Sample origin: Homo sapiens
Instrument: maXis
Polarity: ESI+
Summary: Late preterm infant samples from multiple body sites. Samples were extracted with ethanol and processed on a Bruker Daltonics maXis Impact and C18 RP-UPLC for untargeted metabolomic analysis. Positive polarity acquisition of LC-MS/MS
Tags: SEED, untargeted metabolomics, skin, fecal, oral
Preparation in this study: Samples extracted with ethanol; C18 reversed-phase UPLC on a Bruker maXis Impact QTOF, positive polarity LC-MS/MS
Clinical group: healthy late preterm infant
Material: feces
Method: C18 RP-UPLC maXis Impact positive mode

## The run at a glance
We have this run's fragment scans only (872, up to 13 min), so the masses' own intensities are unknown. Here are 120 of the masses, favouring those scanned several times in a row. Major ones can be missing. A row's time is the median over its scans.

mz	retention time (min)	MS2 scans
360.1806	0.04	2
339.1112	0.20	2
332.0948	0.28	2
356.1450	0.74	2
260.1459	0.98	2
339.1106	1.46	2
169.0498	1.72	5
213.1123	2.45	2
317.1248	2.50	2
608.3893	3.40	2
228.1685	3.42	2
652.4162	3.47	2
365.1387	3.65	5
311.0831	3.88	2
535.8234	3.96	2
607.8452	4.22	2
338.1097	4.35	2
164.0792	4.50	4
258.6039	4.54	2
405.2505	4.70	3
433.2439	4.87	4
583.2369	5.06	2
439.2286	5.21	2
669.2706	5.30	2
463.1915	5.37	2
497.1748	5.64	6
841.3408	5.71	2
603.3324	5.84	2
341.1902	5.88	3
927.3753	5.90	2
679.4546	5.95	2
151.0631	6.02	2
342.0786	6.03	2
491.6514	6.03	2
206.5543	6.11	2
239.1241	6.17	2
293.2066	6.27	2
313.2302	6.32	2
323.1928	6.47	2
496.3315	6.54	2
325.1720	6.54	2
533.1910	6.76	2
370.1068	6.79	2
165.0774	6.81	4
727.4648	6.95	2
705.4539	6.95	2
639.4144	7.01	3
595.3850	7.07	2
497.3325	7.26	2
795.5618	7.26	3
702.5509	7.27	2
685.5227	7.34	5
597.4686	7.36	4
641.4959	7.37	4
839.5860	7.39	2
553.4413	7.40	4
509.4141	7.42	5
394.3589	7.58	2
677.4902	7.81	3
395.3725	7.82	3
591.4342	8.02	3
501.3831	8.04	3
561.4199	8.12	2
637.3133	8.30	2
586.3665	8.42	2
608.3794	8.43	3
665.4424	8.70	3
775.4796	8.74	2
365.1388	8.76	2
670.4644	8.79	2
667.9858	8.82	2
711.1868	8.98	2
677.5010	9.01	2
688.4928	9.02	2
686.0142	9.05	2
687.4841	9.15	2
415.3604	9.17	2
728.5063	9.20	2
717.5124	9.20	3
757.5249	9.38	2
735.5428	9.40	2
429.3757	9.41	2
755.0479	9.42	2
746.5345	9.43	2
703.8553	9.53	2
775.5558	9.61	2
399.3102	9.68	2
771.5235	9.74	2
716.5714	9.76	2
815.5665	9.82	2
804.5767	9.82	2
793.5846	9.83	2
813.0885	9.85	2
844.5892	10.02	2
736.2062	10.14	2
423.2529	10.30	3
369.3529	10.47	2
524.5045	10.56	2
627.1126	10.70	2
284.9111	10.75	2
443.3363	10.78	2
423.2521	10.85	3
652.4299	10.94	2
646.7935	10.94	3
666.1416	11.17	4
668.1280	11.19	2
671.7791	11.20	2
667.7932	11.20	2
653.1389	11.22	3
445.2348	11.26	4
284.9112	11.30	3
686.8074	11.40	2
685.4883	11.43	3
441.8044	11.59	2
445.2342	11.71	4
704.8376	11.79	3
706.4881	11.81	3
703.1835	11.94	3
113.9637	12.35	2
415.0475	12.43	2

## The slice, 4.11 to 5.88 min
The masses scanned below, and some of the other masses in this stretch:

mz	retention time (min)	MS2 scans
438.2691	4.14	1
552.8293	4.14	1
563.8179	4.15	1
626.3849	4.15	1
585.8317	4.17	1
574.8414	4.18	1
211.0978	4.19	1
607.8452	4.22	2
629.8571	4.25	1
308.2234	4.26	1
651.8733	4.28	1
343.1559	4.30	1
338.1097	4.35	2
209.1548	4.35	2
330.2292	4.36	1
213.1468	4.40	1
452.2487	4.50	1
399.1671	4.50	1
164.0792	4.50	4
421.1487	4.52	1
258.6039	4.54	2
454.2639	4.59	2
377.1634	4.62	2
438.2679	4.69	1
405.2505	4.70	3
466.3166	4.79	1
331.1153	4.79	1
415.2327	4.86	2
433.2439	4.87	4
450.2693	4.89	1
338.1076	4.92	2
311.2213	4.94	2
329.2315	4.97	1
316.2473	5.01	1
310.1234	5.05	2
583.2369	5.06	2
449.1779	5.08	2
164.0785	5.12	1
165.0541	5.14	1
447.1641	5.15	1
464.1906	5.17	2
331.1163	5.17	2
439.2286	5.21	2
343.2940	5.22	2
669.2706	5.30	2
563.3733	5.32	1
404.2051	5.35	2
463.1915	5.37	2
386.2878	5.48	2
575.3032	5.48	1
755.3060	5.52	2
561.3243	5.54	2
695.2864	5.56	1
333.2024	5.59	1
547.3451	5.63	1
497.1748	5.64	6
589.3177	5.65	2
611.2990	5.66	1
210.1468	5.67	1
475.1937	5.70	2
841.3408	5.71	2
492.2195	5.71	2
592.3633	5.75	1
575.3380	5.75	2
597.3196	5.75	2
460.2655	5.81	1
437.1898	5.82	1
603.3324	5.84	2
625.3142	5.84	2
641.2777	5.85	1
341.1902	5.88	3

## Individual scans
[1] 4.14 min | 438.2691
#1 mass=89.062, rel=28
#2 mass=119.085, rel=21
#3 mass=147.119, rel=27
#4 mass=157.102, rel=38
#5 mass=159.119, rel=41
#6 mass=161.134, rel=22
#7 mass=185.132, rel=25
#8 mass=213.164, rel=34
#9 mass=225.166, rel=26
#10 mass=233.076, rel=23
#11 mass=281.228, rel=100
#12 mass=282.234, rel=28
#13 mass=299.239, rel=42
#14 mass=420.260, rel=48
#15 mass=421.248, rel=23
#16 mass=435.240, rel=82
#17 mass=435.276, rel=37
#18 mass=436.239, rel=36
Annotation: Ion C24H40NO4S+, likely [M+H]+ of C24H39NO4S; structure open. This scan alone may not settle the call.
Assigned peaks:
  m/z 119.085 C9H11+
  m/z 157.102 C12H13+
  m/z 159.119 C9H19S+
  m/z 185.132 C14H17+
  m/z 213.164 C16H21+
  m/z 420.260 C24H38NO3S+

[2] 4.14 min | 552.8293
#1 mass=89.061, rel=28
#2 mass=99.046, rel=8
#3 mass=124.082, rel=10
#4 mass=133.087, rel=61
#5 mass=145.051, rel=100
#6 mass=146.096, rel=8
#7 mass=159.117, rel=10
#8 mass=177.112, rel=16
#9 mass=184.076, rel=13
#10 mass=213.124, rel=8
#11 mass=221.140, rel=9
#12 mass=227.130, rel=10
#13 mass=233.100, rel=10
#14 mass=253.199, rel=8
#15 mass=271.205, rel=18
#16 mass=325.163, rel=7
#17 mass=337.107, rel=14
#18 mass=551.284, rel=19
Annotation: Fragments with one fitting formula: 99.046 C5H7O2+, 89.061 C4H9O2+.

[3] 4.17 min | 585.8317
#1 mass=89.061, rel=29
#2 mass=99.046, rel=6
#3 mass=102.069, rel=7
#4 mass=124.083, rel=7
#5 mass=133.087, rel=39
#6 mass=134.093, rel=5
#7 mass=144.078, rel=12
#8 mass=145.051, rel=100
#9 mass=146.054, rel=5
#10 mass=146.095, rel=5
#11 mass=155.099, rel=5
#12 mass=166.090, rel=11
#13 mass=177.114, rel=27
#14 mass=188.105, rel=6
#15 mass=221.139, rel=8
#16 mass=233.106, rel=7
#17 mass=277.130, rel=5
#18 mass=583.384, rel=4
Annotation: Fragments with one fitting formula: 99.046 C5H7O2+, 89.061 C4H9O2+.

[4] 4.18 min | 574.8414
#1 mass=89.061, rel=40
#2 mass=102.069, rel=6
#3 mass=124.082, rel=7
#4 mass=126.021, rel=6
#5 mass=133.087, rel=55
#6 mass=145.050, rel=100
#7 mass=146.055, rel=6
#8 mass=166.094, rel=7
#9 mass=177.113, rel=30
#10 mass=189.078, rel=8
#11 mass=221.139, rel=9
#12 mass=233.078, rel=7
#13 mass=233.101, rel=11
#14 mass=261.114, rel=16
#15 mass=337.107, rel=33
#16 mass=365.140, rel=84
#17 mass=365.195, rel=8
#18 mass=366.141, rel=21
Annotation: Fragments with one fitting formula: 89.061 C4H9O2+.

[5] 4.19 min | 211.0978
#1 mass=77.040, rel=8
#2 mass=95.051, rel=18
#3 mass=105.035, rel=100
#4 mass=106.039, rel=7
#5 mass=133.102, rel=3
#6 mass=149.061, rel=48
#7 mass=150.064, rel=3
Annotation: [M+H]+ of C11H14O4, probably 2-(2-Hydroxyethoxy)ethyl benzoate, O=C(OCCOCCO)c1ccccc1.
Assigned peaks:
  m/z 77.040 C6H5+ phenyl
  m/z 95.051 C6H7O+
  m/z 105.035 C7H5O+ benzoyl
  m/z 149.061 C9H9O2+
Structure candidates for C11H14O4 [M+H]+, most likely first:
  2-(2-Hydroxyethoxy)ethyl benzoate, O=C(OCCOCCO)c1ccccc1, p=0.74
  none of these, p=0.26

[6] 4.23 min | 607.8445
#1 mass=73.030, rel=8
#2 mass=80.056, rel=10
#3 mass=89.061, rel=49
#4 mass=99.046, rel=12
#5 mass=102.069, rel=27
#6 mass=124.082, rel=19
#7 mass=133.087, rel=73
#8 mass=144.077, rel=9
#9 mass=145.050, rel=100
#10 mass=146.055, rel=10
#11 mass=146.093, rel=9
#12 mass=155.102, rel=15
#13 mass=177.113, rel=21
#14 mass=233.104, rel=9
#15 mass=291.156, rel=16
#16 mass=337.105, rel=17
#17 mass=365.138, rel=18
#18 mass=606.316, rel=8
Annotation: Fragments with one fitting formula: 99.046 C5H7O2+, 89.061 C4H9O2+, 73.030 C3H5O2+.

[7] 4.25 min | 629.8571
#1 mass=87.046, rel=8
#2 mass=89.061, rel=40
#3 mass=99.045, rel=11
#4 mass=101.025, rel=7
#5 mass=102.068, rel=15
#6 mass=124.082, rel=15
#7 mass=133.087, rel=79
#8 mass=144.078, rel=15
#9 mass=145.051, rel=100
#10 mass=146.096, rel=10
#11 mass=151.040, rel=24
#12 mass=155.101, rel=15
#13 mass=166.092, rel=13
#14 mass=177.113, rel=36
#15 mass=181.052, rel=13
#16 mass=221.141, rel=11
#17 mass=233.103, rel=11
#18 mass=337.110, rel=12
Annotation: Fragments with one fitting formula: 89.061 C4H9O2+, 87.046 C4H7O2+.

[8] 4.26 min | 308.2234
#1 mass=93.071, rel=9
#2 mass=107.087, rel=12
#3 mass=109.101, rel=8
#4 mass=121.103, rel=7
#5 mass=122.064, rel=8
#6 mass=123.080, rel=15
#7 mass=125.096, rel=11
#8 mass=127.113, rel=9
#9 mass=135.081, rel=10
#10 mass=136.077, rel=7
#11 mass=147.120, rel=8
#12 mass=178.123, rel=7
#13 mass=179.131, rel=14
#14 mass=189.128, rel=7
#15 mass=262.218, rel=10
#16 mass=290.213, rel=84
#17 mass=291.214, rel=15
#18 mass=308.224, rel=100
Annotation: Ion formula probably C15H34NO3S+.
Assigned peaks:
  m/z 93.071 C7H9+
  m/z 107.087 C8H11+
  m/z 109.101 C8H13+
  m/z 121.103 C9H13+
  m/z 122.064 C4H12NOS+
  m/z 123.080 C8H11O+
  m/z 125.096 C8H13O+
  m/z 127.113 C8H15O+
  m/z 135.081 C9H11O+
  m/z 147.120 C8H19S+
  m/z 262.218 C14H32NOS+
  m/z 290.213 C15H32NO2S+
  m/z 308.224 precursor

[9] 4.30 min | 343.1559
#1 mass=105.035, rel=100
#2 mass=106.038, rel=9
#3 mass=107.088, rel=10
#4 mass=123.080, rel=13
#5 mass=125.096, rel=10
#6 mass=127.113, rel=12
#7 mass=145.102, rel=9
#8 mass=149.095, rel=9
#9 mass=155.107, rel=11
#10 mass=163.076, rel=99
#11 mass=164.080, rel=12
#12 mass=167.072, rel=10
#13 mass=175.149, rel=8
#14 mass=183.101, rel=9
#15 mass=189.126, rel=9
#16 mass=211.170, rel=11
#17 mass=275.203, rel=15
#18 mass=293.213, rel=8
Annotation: [M+H]+ of C20H22O5; probably Di(propylene glycol) dibenzoate, CC(COCC(C)OC(=O)c1ccccc1)OC(=O)c1ccccc1 or a near isomer.
Assigned peaks:
  m/z 105.035 C7H5O+
  m/z 107.088 C8H11+
  m/z 123.080 C8H11O+
  m/z 125.096 C8H13O+
  m/z 127.113 C8H15O+
  m/z 145.102 C11H13+
  m/z 149.095 C10H13O+
  m/z 155.107 C9H15O2+
  m/z 163.076 C10H11O2+
  m/z 167.072 C9H11O3+
  m/z 175.149 C13H19+
  m/z 183.101 C10H15O3+
  m/z 189.126 C13H17O+
Structure candidates for C20H22O5 [M+H]+, most likely first:
  Di(propylene glycol) dibenzoate, CC(COCC(C)OC(=O)c1ccccc1)OC(=O)c1ccccc1, p=0.39
  2-(2-benzoyloxypropoxy)propyl benzoate, CC(COC(=O)c1ccccc1)OCC(C)OC(=O)c1ccccc1, p=0.20
  3-(3-benzoyloxypropoxy)propyl benzoate, O=C(OCCCOCCCOC(=O)c1ccccc1)c1ccccc1, p=0.17
  2-(1-benzoyloxypropan-2-yloxy)propyl benzoate, CC(COC(=O)c1ccccc1)OC(C)COC(=O)c1ccccc1, p=0.05
  none of these, p=0.19

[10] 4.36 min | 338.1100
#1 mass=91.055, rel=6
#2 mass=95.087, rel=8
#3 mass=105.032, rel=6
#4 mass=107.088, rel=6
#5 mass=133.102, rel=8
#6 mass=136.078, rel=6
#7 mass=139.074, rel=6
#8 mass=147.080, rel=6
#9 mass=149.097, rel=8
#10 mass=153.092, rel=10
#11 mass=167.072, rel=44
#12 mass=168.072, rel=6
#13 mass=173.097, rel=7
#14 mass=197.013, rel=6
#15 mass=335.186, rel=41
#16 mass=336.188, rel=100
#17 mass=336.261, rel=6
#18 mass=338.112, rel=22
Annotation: Fragments with one fitting formula: 95.087 C7H11+.

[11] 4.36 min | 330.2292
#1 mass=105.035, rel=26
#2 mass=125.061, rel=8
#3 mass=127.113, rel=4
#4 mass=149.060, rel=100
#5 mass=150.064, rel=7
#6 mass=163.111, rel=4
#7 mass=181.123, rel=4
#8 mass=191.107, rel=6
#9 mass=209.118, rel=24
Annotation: Ion C17H32NO5+, likely [M+NH4]+ of C17H28O5; structure open. This scan alone may not settle the call.
Assigned peaks:
  m/z 105.035 C7H5O+
  m/z 125.061 C7H9O2+
  m/z 127.113 C8H15O+
  m/z 149.060 C9H9O2+

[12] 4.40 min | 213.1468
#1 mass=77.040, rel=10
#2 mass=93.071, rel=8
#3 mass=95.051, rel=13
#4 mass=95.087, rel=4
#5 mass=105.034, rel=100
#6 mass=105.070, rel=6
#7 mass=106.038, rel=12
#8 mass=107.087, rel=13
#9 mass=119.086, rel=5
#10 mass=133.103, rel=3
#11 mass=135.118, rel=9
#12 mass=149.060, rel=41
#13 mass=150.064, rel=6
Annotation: No annotation.

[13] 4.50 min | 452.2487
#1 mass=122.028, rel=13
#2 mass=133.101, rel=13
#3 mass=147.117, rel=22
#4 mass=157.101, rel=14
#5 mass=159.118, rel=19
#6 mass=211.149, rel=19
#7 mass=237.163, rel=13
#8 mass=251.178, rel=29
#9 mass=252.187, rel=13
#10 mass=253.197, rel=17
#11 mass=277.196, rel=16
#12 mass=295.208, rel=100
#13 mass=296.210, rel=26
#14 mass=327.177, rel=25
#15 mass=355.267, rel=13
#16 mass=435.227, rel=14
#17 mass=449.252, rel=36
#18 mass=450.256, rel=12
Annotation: Ion formula probably C24H38NO5S+. This scan alone may not settle the call.
Assigned peaks:
  m/z 122.028 C3H8NO2S+
  m/z 133.101 C10H13+
  m/z 147.117 C11H15+
  m/z 157.101 C12H13+
  m/z 159.118 C12H15+
  m/z 211.149 C16H19+
  m/z 237.163 C18H21+
  m/z 251.178 C19H23+
  m/z 327.177 C21H27OS+
  m/z 355.267 C24H35O2+

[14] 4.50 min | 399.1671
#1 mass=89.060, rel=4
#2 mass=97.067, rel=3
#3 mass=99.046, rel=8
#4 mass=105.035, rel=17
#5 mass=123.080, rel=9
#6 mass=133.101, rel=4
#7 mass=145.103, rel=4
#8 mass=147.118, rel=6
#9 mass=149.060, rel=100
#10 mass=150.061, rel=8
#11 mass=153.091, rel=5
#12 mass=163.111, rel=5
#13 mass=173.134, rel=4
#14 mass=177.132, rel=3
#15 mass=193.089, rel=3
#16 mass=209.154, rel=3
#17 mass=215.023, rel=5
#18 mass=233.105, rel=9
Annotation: Ion C19H27O9+, likely [M+H]+ of C19H26O9; structure open.
Assigned peaks:
  m/z 99.046 C5H7O2+
  m/z 105.035 C7H5O+
  m/z 123.080 C8H11O+
  m/z 147.118 C11H15+
  m/z 149.060 C9H9O2+
  m/z 153.091 C9H13O2+
  m/z 163.111 C11H15O+
Structure candidates for C19H26O9 [M+H]+, most likely first:
  O=C(O)CCC(=O)OCCOCCOCCOCCOC(=O)c1ccccc1 (in silico), p=0.20
  none of these, p=0.80

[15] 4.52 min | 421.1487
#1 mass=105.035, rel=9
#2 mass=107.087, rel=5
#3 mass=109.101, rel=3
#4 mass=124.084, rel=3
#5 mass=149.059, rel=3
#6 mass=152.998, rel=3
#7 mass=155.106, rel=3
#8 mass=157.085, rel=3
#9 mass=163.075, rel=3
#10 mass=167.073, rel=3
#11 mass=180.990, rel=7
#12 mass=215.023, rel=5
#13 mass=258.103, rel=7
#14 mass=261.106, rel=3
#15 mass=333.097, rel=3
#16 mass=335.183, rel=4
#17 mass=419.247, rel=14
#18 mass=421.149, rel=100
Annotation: Elutes with scan 14, and the two masses fit one molecule, C19H26O9, as [M+H]+ there and [M+Na]+ here. So this ion is probably C19H26NaO9+.
Assigned peaks:
  m/z 105.035 C7H5O+
  m/z 107.087 C8H11+
  m/z 109.101 C8H13+
  m/z 421.149 precursor

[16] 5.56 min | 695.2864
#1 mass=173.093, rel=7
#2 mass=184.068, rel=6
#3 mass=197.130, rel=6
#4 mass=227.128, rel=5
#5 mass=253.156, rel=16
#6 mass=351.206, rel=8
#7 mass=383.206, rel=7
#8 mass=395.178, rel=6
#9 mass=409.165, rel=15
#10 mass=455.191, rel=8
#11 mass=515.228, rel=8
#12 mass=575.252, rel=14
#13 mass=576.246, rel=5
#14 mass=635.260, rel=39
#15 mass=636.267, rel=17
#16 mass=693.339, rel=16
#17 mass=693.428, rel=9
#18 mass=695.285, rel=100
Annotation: Ion formula probably C32H48NaO15+. This scan alone may not settle the call.
Assigned peaks:
  m/z 173.093 C10H14NaO+
  m/z 515.228 C26H36NaO9+
  m/z 695.285 precursor

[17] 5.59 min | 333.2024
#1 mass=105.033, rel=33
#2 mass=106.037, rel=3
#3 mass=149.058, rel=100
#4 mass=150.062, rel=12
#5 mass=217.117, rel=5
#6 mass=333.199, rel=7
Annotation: Ion formula probably C18H30NaO4+. This ion alone may not settle the call.
Assigned peaks:
  m/z 105.033 C7H5O+

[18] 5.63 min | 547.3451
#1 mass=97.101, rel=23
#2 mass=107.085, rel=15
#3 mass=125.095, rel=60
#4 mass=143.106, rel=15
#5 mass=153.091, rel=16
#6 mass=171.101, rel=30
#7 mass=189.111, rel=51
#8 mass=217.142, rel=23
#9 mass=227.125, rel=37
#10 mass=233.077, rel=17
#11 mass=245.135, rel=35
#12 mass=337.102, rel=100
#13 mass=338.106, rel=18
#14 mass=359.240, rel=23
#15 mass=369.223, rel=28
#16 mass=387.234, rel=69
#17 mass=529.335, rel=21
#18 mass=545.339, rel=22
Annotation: Ion formula probably C28H51O10+. This scan alone may not settle the call.
Assigned peaks:
  m/z 97.101 C7H13+
  m/z 107.085 C8H11+
  m/z 125.095 C8H13O+
  m/z 143.106 C8H15O2+
  m/z 153.091 C9H13O2+
  m/z 171.101 C9H15O3+
  m/z 189.111 C9H17O4+
  m/z 217.142 C11H21O4+
  m/z 245.135 C19H17+
  m/z 359.240 C19H35O6+
  m/z 529.335 C28H49O9+

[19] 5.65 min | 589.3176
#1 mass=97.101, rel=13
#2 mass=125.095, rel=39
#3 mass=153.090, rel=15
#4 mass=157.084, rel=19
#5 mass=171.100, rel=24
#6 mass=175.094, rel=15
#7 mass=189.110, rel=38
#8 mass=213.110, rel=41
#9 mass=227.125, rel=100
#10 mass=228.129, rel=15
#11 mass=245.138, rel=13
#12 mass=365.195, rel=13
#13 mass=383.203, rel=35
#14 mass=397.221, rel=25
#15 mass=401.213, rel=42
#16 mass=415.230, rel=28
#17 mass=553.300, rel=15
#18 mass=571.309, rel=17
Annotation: The ion is C29H49O12+.
Assigned peaks:
  m/z 97.101 C7H13+
  m/z 125.095 C8H13O+
  m/z 153.090 C9H13O2+
  m/z 157.084 C8H13O3+
  m/z 171.100 C9H15O3+
  m/z 245.138 C12H21O5+
  m/z 365.195 C20H29O6+
  m/z 383.203 C20H31O7+
  m/z 397.221 C21H33O7+
  m/z 401.213 C20H33O8+
  m/z 415.230 C21H35O8+
  m/z 553.300 C29H45O10+
  m/z 571.309 C29H47O11+

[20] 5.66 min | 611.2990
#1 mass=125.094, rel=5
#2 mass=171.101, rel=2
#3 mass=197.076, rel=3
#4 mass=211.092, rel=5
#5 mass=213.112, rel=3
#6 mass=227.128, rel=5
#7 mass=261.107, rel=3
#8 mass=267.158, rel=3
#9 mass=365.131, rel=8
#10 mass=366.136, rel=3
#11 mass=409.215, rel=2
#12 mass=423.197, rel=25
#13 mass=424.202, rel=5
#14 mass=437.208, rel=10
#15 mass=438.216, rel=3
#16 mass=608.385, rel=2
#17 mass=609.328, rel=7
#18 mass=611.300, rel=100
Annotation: Ion formula probably C29H48NaO12+. This scan alone may not settle the call.

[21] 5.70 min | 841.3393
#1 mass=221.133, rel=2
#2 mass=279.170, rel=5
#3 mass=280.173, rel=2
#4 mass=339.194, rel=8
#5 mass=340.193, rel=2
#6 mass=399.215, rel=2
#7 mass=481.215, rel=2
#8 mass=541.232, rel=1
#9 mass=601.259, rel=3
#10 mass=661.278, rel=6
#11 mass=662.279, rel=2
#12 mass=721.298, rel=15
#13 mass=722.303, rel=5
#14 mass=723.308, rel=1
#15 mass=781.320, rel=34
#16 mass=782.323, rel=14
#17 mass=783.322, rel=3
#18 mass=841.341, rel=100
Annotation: Neutral losses: C2H4O2 to 781.320, C6H12O6 to 661.278.

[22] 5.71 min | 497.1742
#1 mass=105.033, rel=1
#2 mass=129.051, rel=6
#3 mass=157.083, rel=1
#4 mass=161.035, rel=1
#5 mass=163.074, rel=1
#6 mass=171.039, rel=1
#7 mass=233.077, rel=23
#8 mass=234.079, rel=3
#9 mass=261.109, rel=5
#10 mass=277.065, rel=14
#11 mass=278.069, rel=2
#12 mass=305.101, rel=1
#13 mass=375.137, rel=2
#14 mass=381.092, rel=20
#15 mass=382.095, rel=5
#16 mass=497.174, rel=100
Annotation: Ion C25H30NaO9+, likely [M+Na]+ of C25H30O9; structure open. This scan alone may not settle the call.
Assigned peaks:
  m/z 129.051 C4H10NaO3+
  m/z 233.077 C11H14NaO4+
  m/z 261.109 C13H18NaO4+
  m/z 277.065 C12H14NaO6+
  m/z 381.092 C19H18NaO7+
  m/z 497.174 precursor

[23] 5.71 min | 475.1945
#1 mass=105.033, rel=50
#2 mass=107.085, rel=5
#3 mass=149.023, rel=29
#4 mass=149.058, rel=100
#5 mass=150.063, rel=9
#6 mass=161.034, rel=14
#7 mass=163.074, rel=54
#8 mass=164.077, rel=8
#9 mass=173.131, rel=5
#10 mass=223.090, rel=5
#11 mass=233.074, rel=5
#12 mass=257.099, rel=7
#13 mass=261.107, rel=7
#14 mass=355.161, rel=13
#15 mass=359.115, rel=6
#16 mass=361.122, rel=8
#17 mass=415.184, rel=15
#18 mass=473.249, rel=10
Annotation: Appears at about the same time as scan 22, and the two masses fit one molecule, C25H30O9, as [M+Na]+ there and [M+H]+ here. That would make the ion C25H31O9+.
Assigned peaks:
  m/z 105.033 C7H5O+
  m/z 107.085 C8H11+
  m/z 149.023 C8H5O3+
  m/z 149.058 C9H9O2+
  m/z 257.099 C19H13O+
  m/z 359.115 C19H19O7+

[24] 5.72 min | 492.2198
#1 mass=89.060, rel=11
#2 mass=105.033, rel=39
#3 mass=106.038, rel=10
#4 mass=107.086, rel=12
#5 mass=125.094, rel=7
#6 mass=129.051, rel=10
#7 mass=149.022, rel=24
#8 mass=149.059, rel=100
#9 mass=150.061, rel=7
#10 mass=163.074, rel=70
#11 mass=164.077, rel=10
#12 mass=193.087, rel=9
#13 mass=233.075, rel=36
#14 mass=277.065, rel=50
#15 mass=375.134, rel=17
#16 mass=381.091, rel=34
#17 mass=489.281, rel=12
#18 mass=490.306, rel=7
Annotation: Appears at about the same time as scan 22, and the two masses fit one molecule, C25H30O9, as [M+Na]+ there and [M+NH4]+ here. That would make the ion C25H34NO9+.
Assigned peaks:
  m/z 89.060 C4H9O2+
  m/z 105.033 C7H5O+
  m/z 107.086 C8H11+
  m/z 149.022 C8H5O3+
  m/z 149.059 C9H9O2+
  m/z 163.074 C10H11O2+
  m/z 193.087 C11H13O3+

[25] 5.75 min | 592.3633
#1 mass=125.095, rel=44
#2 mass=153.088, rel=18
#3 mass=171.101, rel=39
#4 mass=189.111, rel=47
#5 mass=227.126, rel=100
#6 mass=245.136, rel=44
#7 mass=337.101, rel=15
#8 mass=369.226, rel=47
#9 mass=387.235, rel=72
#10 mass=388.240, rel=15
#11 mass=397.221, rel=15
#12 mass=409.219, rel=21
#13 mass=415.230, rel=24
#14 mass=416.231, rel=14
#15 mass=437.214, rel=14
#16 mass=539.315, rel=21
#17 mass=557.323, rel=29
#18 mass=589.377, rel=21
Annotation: Neutral losses: H2O + NH3 to 557.323.

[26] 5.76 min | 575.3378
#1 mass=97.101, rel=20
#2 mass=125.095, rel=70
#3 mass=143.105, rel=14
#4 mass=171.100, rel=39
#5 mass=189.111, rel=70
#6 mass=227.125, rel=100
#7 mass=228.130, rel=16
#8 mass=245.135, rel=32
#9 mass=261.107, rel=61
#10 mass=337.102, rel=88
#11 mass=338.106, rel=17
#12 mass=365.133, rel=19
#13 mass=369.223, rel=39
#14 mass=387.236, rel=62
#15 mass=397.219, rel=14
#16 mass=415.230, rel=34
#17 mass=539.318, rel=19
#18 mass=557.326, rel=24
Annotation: Ion formula probably C29H51O11+.
Assigned peaks:
  m/z 97.101 C7H13+
  m/z 125.095 C8H13O+
  m/z 171.100 C9H15O3+
  m/z 189.111 C9H17O4+
  m/z 227.125 C12H19O4+
  m/z 245.135 C19H17+
  m/z 387.236 C20H35O7+
  m/z 397.219 C21H33O7+
  m/z 415.230 C21H35O8+
  m/z 539.318 C29H47O9+

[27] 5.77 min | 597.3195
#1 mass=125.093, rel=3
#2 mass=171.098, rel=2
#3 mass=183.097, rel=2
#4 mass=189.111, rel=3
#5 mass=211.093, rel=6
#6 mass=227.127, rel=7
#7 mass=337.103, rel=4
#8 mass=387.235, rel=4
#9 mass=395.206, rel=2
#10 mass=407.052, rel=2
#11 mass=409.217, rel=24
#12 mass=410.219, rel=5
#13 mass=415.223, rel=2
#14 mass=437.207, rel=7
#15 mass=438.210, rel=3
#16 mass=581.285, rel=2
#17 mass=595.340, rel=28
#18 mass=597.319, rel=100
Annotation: Ion formula probably C29H50NaO11+. This ion alone may not settle the call.
Assigned peaks:
  m/z 125.093 C6H14NaO+
  m/z 171.098 C7H16NaO3+
  m/z 189.111 C9H17O4+
  m/z 211.093 C9H16NaO4+
  m/z 409.217 C20H34NaO7+
  m/z 437.207 C19H33O11+
  m/z 597.319 precursor

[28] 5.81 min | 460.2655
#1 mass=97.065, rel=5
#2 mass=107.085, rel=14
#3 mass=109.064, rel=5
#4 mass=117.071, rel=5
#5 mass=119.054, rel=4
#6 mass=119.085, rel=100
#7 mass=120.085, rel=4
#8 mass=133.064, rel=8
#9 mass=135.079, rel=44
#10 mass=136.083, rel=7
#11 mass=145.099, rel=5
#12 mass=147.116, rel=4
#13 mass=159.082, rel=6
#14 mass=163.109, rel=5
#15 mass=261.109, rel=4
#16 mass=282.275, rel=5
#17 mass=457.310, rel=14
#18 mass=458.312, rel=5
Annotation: Ion formula probably C26H38NO6+. This scan alone may not settle the call.
Assigned peaks:
  m/z 97.065 C6H9O+
  m/z 107.085 C8H11+
  m/z 109.064 C7H9O+
  m/z 117.071 C9H9+
  m/z 119.085 C9H11+
  m/z 133.064 C9H9O+
  m/z 135.079 C9H11O+
  m/z 147.116 C11H15+
  m/z 159.082 C11H11O+
  m/z 261.109 C15H17O4+

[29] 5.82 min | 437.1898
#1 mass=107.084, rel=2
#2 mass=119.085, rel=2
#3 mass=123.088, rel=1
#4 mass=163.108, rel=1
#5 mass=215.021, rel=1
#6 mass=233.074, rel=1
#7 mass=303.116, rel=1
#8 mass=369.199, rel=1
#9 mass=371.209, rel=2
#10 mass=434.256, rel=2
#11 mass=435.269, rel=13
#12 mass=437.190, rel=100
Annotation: Ion formula probably C24H30NaO6+. This scan alone may not settle the call.

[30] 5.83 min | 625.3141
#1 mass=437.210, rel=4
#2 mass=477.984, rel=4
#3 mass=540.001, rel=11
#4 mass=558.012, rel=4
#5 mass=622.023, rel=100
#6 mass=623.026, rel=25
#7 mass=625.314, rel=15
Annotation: Ion formula probably C30H50NaO12+. This scan alone may not settle the call. Some main peaks are unassigned, so the spectrum may be mixed.

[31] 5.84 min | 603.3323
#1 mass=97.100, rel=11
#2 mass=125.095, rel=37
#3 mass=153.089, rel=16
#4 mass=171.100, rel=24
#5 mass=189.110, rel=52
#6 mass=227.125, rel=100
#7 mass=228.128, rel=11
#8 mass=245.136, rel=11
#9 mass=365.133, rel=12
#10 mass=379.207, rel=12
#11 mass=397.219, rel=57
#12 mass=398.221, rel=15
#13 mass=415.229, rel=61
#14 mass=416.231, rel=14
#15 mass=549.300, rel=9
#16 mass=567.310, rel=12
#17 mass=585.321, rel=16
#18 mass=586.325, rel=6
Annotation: Ion formula probably C30H51O12+. This ion alone may not settle the call. Some main peaks are unassigned, so the spectrum may be mixed.

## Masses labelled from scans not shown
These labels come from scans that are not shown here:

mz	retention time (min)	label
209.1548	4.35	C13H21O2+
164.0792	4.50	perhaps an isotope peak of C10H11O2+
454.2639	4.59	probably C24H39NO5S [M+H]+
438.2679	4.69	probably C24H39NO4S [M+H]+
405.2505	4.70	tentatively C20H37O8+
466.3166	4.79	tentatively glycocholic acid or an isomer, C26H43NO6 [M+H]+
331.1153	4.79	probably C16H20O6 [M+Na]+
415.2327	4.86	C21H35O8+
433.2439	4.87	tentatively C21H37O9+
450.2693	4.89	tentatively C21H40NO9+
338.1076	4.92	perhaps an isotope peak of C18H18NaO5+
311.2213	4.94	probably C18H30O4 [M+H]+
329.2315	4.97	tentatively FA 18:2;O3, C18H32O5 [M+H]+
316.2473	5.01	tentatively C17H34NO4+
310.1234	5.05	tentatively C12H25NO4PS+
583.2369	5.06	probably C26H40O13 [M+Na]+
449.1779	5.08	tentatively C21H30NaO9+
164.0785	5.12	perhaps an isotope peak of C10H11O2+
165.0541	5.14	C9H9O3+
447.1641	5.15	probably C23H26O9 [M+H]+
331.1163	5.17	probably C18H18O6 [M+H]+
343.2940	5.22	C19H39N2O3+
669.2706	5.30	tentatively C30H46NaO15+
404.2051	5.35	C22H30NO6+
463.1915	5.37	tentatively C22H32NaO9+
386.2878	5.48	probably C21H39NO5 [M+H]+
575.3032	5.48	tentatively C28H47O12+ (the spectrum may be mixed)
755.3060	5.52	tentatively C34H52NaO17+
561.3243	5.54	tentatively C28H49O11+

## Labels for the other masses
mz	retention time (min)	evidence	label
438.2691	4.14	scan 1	probably C24H39NO4S [M+H]+
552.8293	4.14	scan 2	unassigned
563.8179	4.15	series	likely an ethoxylated polymer, in a series 44.026 Da apart in neutral mass
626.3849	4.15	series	likely an ethoxylated polymer, in a series 44.026 Da apart in neutral mass
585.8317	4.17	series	likely an ethoxylated polymer, in a series 44.026 Da apart in neutral mass
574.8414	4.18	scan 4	unassigned
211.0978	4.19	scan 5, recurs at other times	likely 2-(2-Hydroxyethoxy)ethyl benzoate, C11H14O4 [M+H]+, usually a lab contaminant (perhaps background, or a peak's tail)
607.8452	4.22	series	likely an ethoxylated polymer, in a series 44.026 Da apart in neutral mass
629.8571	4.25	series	likely an ethoxylated polymer, in a series 44.026 Da apart in neutral mass
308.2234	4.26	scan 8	tentatively C15H34NO3S+
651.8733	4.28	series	likely an ethoxylated polymer, in a series 44.026 Da apart in neutral mass
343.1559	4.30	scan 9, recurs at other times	likely Di(propylene glycol) dibenzoate or an isomer, C20H22O5 [M+H]+, usually a lab contaminant (perhaps background, or a peak's tail)
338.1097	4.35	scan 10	unassigned
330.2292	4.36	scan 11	probably C17H28O5 [M+NH4]+
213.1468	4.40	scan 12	unassigned
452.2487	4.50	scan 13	tentatively C24H38NO5S+
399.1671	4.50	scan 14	probably C19H26O9 [M+H]+
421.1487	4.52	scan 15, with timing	probably [M+Na]+ of the molecule that gives 399.1671 (C19H26O9)
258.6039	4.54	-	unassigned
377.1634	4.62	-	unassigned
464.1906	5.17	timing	probably [M+NH4]+ of the molecule that gives 447.1641 (C23H26O9)
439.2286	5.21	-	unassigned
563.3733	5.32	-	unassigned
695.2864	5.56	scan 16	tentatively C32H48NaO15+
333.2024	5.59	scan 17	tentatively C18H30NaO4+
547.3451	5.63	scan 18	tentatively C28H51O10+
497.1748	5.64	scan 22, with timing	probably [M+Na]+ of the molecule that gives 475.1937 (C25H30O9)
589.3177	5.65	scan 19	C29H49O12+
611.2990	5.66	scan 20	tentatively C29H48NaO12+
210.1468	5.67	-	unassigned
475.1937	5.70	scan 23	probably C25H30O9 [M+H]+
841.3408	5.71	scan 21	unassigned
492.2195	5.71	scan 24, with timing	probably [M+NH4]+ of the molecule that gives 475.1937 (C25H30O9)
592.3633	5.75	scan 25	unassigned
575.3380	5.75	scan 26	tentatively C29H51O11+
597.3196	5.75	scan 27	tentatively C29H50NaO11+
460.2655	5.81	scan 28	tentatively C26H38NO6+
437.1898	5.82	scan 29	tentatively C24H30NaO6+
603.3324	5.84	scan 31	tentatively C30H51O12+ (the spectrum may be mixed)
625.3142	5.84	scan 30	tentatively C30H50NaO12+ (the spectrum may be mixed)
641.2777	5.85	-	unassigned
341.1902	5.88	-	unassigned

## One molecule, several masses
- At 4.50 min, 2 masses probably come from one molecule, C19H26O9: 399.1671 [M+H]+ and 421.1487 [M+Na]+.
- At 5.15 min, 2 masses probably come from one molecule, C23H26O9: 447.1641 [M+H]+ and 464.1906 [M+NH4]+.
- At 5.70 min, 3 masses probably come from one molecule, C25H30O9: 475.1937 [M+H]+, 497.1748 [M+Na]+ and 492.2195 [M+NH4]+.